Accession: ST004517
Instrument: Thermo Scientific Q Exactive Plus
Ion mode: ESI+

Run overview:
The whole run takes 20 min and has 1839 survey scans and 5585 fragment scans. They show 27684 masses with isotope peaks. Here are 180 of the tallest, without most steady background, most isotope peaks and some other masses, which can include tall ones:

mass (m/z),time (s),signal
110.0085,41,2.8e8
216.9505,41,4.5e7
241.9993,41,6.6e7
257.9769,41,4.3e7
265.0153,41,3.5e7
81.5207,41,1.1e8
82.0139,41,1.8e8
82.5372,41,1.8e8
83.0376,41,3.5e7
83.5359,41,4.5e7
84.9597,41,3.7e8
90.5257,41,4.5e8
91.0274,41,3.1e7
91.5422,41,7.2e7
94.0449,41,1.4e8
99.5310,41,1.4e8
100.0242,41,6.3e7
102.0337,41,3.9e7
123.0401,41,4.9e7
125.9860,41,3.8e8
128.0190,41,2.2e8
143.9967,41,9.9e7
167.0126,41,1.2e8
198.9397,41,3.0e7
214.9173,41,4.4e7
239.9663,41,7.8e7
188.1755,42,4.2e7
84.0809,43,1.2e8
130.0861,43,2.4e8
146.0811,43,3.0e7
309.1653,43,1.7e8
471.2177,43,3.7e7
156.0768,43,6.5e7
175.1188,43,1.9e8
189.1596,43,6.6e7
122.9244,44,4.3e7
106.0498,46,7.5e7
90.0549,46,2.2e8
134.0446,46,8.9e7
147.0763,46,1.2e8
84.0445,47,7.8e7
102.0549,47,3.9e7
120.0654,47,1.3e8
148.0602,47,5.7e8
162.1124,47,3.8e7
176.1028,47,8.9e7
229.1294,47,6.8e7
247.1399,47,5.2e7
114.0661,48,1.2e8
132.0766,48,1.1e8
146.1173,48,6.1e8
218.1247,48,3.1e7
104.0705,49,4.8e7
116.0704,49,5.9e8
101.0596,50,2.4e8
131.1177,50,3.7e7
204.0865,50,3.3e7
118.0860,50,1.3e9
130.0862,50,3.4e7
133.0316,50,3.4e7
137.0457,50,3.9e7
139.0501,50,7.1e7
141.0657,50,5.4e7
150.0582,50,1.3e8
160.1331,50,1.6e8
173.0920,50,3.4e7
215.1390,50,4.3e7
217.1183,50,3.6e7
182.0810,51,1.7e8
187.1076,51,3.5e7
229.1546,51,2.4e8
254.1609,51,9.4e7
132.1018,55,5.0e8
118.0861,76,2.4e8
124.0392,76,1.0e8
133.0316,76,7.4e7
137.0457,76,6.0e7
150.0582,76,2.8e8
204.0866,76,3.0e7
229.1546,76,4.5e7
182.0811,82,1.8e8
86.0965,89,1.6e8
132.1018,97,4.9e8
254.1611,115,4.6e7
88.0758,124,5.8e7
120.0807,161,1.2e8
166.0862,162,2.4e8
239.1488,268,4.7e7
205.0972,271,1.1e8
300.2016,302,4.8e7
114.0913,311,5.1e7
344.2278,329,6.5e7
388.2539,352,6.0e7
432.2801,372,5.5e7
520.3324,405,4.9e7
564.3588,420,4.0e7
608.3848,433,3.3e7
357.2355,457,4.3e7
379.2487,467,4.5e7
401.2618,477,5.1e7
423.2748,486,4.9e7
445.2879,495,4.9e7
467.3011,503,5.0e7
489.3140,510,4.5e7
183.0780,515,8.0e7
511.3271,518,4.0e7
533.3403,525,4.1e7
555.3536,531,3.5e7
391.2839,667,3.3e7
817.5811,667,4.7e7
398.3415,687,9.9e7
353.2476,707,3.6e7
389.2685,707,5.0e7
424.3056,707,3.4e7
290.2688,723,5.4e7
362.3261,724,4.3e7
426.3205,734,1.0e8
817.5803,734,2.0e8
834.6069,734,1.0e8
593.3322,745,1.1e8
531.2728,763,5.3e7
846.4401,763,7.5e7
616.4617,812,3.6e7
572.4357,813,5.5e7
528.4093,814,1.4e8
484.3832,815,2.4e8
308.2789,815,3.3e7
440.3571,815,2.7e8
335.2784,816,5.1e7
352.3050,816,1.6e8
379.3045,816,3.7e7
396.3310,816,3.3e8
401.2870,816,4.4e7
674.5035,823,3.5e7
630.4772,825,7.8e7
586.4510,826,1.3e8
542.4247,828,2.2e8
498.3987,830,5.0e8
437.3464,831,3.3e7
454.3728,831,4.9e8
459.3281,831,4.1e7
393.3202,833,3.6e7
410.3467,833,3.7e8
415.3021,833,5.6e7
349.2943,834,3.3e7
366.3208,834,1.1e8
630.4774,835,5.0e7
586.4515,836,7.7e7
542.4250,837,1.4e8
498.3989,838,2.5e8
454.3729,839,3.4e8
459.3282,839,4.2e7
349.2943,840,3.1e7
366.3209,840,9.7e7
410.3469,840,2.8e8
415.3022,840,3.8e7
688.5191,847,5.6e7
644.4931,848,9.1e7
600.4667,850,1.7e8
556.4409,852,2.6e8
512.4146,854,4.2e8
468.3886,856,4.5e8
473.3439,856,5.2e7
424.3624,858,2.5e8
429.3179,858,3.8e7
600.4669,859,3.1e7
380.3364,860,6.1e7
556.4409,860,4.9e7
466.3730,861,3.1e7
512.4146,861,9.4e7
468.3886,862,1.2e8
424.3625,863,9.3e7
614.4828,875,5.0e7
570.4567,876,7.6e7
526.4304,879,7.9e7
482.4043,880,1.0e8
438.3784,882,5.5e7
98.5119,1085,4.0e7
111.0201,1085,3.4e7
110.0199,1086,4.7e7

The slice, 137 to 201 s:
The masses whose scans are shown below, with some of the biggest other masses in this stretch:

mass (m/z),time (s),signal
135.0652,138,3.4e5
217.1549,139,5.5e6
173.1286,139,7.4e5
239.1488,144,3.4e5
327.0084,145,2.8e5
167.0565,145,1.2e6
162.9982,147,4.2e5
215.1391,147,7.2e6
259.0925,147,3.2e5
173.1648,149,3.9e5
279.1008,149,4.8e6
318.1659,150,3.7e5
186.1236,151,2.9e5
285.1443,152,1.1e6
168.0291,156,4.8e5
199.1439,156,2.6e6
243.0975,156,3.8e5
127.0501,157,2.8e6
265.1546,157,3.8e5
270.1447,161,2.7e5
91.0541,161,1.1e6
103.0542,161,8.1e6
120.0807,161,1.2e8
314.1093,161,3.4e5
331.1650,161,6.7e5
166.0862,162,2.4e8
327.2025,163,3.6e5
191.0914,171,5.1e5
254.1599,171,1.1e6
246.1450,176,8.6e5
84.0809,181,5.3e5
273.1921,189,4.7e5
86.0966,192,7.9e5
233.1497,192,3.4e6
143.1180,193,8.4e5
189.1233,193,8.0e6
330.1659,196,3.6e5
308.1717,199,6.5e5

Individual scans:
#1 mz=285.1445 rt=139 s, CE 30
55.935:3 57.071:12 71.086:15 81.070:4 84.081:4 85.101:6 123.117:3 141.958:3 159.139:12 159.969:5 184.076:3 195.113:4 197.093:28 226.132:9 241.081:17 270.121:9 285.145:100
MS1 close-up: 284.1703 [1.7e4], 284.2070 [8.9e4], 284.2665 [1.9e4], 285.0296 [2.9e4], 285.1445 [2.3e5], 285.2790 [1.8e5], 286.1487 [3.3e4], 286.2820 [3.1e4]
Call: Likely Palythene, CC=CNC1=C(OC)C(=NCC(=O)O)CC(O)(CO)C1 (C13H20N2O5, [M+H]+). Likely class: Carboxylic acids and derivatives. The spectrum may be mixed.
Peak assignments: 57.071: C4H9+ | 71.086: C5H11+ | 81.070: C6H9+ | 84.081: C5H10N+ | 85.101: C6H13+ | 123.117: C9H15+ | 159.139: C9H19O2+ | 184.076: C12H10NO+ | 195.113: C10H15N2O2+ loss of C3H6O3 | 197.093: C9H13N2O3+ loss of C4H8O2 | 226.132: C11H18N2O3+• | 241.081: C10H13N2O5+ loss of C3H8 | 270.121: C12H18N2O5+• | 285.145: C13H21N2O5+ precursor
Chance of each structure for C13H20N2O5 [M+H]+: Palythene, CC=CNC1=C(OC)C(=NCC(=O)O)CC(O)(CO)C1: 81% | none of these: 19%

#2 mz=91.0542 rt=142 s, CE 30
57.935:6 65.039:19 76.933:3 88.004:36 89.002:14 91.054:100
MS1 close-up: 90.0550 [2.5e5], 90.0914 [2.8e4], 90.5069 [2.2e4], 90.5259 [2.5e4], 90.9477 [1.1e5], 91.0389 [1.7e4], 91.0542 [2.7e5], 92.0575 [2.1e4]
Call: Ion formula probably C7H7+. This scan alone may not settle the call.

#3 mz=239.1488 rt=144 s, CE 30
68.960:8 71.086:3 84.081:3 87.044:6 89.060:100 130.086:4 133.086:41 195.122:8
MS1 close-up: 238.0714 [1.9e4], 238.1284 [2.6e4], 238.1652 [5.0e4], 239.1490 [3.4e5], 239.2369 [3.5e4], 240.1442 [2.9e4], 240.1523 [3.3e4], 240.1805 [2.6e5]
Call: Likely pentaethylene glycol, OCCOCCOCCOCCOCCO (C10H22O6, [M+H]+). Likely class: Organooxygen compounds.
Peak assignments: 87.044: C4H7O2+ | 89.060: C4H9O2+ (*CCOCCO) | 195.122: C8H19O5+ loss of C2H4O
Chance of each structure for C10H22O6 [M+H]+: pentaethylene glycol, OCCOCCOCCOCCOCCO: 88% | none of these: 12%

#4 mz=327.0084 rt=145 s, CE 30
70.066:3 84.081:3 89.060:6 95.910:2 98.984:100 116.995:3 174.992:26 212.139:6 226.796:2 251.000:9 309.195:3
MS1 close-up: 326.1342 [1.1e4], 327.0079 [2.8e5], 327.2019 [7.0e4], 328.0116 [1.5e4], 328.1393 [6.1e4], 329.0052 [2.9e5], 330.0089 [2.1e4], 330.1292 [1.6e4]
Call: Ion formula probably C9H19Cl3O4P+.
Chance of each structure for C9H18Cl3O4P [M+H]+: Tris(2-chloropropyl) phosphate, CC(Cl)COP(=O)(OCC(C)Cl)OCC(C)Cl: 19% | Tris(1-chloro-2-propyl)phosphate, CC(CCl)OP(=O)(OC(C)CCl)OC(C)CCl: 17% | bis(1-chloropropan-2-yl) 2-chloropropyl phosphate, CC(Cl)COP(=O)(OC(C)CCl)OC(C)CCl: 6% | 1-chloropropan-2-yl bis(2-chloropropyl) phosphate, CC(Cl)COP(=O)(OCC(C)Cl)OC(C)CCl: 4% | Tris(3-chloropropyl) phosphate, O=P(OCCCCl)(OCCCCl)OCCCCl: 4% | none of these: 50%

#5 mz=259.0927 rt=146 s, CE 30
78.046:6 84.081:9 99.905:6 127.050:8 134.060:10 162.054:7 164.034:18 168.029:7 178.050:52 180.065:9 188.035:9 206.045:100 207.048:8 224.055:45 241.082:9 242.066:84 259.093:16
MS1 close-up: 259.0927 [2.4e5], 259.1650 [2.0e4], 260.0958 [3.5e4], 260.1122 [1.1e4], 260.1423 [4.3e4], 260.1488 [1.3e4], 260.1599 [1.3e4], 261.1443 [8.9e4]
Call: The ion is C10H15N2O6+.
Peak assignments: 84.081: C5H10N+ | 127.050: C5H7N2O2+ | 134.060: C8H8NO+ | 162.054: C9H8NO2+ | 164.034: C8H6NO3+ | 168.029: C7H6NO4+ loss of C3H9NO2 | 178.050: C9H8NO3+ | 180.065: C9H10NO3+ loss of CH5NO3 | 188.035: C10H6NO3+ | 206.045: C10H8NO4+ loss of 2 H2O + NH3 | 224.055: C10H10NO5+ loss of H2O + NH3 | 241.082: C10H13N2O5+ loss of H2O | 242.066: C10H12NO6+ loss of NH3 | 259.093: C10H15N2O6+ precursor
Chance of each structure for C10H11NO6 [M+NH4]+: O=C(O)c1cccc(O)c1NC(CO)C(=O)O (in silico): 16% | none of these: 84%

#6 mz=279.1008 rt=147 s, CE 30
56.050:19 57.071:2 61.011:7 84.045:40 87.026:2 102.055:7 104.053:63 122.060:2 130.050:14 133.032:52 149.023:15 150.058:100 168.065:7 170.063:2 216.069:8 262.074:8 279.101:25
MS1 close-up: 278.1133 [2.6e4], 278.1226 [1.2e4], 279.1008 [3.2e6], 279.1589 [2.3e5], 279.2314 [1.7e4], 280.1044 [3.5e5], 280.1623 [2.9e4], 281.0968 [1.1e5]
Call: Putatively gamma-Glutamylmethionine (C10H18N2O5S, [M+H]+): CSCCC(N=C(O)CCC(N)C(=O)O)C(=O)O. Class: Carboxylic acids and derivatives.
Peak assignments: 56.050: C3H6N+ | 61.011: C2H5S+ | 84.045: C4H6NO+ | 87.026: C4H7S+ | 102.055: C4H8NO2+ (*CCC(N)C(=O)O) | 104.053: C4H10NS+ | 122.060: C7H8NO+ | 130.050: C5H8NO3+ | 133.032: C5H9O2S+ (*C(CCSC)C(=O)O) | 150.058: C5H12NO2S+ | 168.065: C8H10NO3+ | 170.063: C8H12NOS+ | 216.069: C9H14NO3S+ loss of CH5NO2 | 262.074: C10H16NO5S+ loss of NH3 | 279.101: C10H19N2O5S+ precursor

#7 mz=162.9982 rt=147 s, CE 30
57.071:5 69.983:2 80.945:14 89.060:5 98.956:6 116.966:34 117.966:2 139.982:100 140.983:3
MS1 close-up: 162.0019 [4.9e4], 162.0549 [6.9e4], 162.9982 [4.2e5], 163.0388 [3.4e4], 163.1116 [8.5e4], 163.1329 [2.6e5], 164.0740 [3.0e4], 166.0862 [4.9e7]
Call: Likely inorganic or metal-containing ion. The spectrum may be mixed.

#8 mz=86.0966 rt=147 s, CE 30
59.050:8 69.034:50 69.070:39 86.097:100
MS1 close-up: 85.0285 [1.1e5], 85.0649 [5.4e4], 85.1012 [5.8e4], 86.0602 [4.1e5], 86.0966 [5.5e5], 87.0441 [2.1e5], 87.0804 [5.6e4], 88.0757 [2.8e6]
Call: The ion is C5H12N+. This scan alone may not settle the call.

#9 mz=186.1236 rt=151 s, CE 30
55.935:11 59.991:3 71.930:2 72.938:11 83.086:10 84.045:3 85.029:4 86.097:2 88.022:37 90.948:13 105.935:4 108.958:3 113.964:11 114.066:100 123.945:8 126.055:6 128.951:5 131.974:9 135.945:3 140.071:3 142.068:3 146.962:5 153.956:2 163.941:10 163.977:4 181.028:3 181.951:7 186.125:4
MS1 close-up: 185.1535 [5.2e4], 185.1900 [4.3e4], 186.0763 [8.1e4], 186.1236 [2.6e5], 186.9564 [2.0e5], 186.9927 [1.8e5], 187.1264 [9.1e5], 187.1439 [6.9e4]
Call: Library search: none. No confident formula. Small ions: 126.055 C6H8NO2+, 114.066 C4H8N3O+, 83.086 C6H11+.

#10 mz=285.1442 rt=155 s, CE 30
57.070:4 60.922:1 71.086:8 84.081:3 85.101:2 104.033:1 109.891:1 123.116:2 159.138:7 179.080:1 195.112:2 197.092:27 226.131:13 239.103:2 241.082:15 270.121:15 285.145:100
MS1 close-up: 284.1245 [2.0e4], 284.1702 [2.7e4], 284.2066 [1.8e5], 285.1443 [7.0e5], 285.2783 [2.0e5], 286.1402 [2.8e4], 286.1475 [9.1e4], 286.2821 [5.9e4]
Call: Formula C13H20N2O5, ion [M+H]+. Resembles Palythene (O=C(O)CN=C1CC(O)(CO)CC(NC=CC)=C1OC) but not peak for peak; possibly an isomer. The isomer CCC=NC1=C(OC)C(=NCC(=O)O)CC(O)(CO)C1 fits about as well. Class: Organic acids and derivatives / Carboxylic acids and derivatives.
Peak assignments: 195.112: C10H15N2O2+ loss of C3H6O3 | 197.092: C9H13N2O3+ loss of C4H8O2 | 226.131: C11H18N2O3+• | 239.103: C11H15N2O4+ loss of C2H6O | 241.082: C10H13N2O5+ loss of C3H8 | 270.121: C12H18N2O5+• | 285.145: C13H21N2O5+ precursor

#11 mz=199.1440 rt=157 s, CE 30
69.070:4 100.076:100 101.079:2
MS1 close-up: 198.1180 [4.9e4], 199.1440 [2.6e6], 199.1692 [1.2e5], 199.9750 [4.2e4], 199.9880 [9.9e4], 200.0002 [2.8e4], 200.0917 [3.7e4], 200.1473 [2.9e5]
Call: The ion is C10H19N2O2+.
Peak assignments: 100.076: C5H10NO+ loss of C5H9NO

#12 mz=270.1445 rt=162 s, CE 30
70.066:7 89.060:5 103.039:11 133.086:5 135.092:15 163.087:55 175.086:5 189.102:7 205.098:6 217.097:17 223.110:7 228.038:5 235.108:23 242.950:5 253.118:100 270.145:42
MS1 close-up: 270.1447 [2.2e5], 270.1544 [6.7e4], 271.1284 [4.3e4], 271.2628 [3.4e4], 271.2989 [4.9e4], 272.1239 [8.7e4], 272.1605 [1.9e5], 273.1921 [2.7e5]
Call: Ion formula probably C12H20N3O4+.
Peak assignments: 70.066: C4H8N+ | 89.060: C4H9O2+ | 103.039: C4H7O3+ | 135.092: C8H11N2+ | 163.087: C9H11N2O+ | 175.086: C10H11N2O+ | 189.102: C11H13N2O+ | 205.098: C11H13N2O2+ | 217.097: C12H13N2O2+ loss of 2 H2O + NH3 | 235.108: C12H15N2O3+ loss of H2O + NH3 | 253.118: C12H17N2O4+ loss of NH3 | 270.145: C12H20N3O4+ precursor

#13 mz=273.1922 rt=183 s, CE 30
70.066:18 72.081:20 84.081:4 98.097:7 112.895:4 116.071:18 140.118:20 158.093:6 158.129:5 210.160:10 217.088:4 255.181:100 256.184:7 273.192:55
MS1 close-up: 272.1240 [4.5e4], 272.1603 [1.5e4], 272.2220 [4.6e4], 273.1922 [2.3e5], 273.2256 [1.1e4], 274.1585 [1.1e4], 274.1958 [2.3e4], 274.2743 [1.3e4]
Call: Ion formula probably C12H25N4O3+. Likely class: Carboxylic acids and derivatives.
Peak assignments: 70.066: C4H8N+ | 72.081: C4H10N+ | 98.097: C6H12N+ | 116.071: C5H10NO2+ | 140.118: C7H14N3+ | 158.093: C6H12N3O2+ | 158.129: C7H16N3O+ | 210.160: C11H20N3O+ loss of CH5NO2 | 255.181: C12H23N4O2+ loss of H2O | 273.192: C12H25N4O3+ precursor

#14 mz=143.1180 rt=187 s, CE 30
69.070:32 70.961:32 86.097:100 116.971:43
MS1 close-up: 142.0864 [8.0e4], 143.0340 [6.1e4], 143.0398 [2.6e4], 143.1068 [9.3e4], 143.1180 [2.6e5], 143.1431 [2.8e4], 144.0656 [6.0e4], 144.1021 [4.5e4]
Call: The ion is C7H15N2O+.
Peak assignments: 69.070: C5H9+ loss of C2H6N2O | 86.097: C5H12N+ loss of C2H3NO

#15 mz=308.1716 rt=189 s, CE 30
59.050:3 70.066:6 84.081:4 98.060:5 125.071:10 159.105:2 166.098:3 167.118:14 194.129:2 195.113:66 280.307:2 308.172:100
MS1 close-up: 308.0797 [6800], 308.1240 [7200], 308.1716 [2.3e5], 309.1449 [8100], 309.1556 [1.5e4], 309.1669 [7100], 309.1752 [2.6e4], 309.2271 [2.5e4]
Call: C14H22N5O3+; most likely C14H21N5O3 as [M+H]+. No structure assigned.
Peak assignments: 59.050: C3H7O+ | 70.066: C4H8N+ | 84.081: C5H10N+ | 98.060: C5H8NO+ | 125.071: C6H9N2O+ | 166.098: C8H12N3O+ | 167.118: C9H15N2O+ | 195.113: C10H15N2O2+ | 308.172: C14H22N5O3+ precursor

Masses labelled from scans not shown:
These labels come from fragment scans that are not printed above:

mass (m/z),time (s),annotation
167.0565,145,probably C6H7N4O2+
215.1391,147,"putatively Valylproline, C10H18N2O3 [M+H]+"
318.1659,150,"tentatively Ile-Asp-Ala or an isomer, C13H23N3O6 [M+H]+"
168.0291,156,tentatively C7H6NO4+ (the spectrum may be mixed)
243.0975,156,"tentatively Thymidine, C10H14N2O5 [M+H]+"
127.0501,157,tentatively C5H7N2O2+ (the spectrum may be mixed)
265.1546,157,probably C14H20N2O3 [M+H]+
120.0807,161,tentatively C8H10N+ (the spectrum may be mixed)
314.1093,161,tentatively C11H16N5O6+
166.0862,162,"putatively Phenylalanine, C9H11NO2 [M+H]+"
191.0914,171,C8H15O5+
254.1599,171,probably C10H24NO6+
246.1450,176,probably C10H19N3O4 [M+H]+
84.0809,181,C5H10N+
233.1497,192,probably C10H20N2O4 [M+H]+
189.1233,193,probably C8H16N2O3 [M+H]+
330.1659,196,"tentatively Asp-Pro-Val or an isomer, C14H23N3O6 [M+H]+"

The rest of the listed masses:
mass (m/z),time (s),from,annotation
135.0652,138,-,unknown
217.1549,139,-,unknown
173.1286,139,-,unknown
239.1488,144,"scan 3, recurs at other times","likely pentaethylene glycol, C10H22O6 [M+H]+, usually a lab contaminant (perhaps background, or a peak's tail)"
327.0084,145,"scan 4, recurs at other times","tentatively C9H19Cl3O4P+ (perhaps background, or a peak's tail)"
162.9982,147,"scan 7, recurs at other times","probably an inorganic or metal-containing ion (perhaps background, or a peak's tail)"
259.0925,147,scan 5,C10H15N2O6+
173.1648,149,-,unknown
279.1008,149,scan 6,"putatively gamma-Glutamylmethionine, C10H18N2O5S [M+H]+"
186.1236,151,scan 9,unknown
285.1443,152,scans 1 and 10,"likely Palythene, C13H20N2O5 [M+H]+ (the spectrum may be mixed)"
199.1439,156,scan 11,C10H19N2O2+
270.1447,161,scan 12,tentatively C12H20N3O4+
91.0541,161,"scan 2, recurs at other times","tentatively C7H7+ (perhaps background, or a peak's tail)"
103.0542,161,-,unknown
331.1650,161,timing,probably [2M+H]+ of the molecule that gives 166.0862 (putatively Phenylalanine)
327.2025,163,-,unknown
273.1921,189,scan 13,tentatively C12H25N4O3+
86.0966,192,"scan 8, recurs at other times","probably C5H12N+ (perhaps background, or a peak's tail)"
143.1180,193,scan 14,C7H15N2O+
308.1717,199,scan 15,probably C14H21N5O3 [M+H]+

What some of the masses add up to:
- At 162 s, 2 masses probably come from one molecule, putatively Phenylalanine (C9H11NO2): 166.0862 [M+H]+ and 331.1650 [2M+H]+.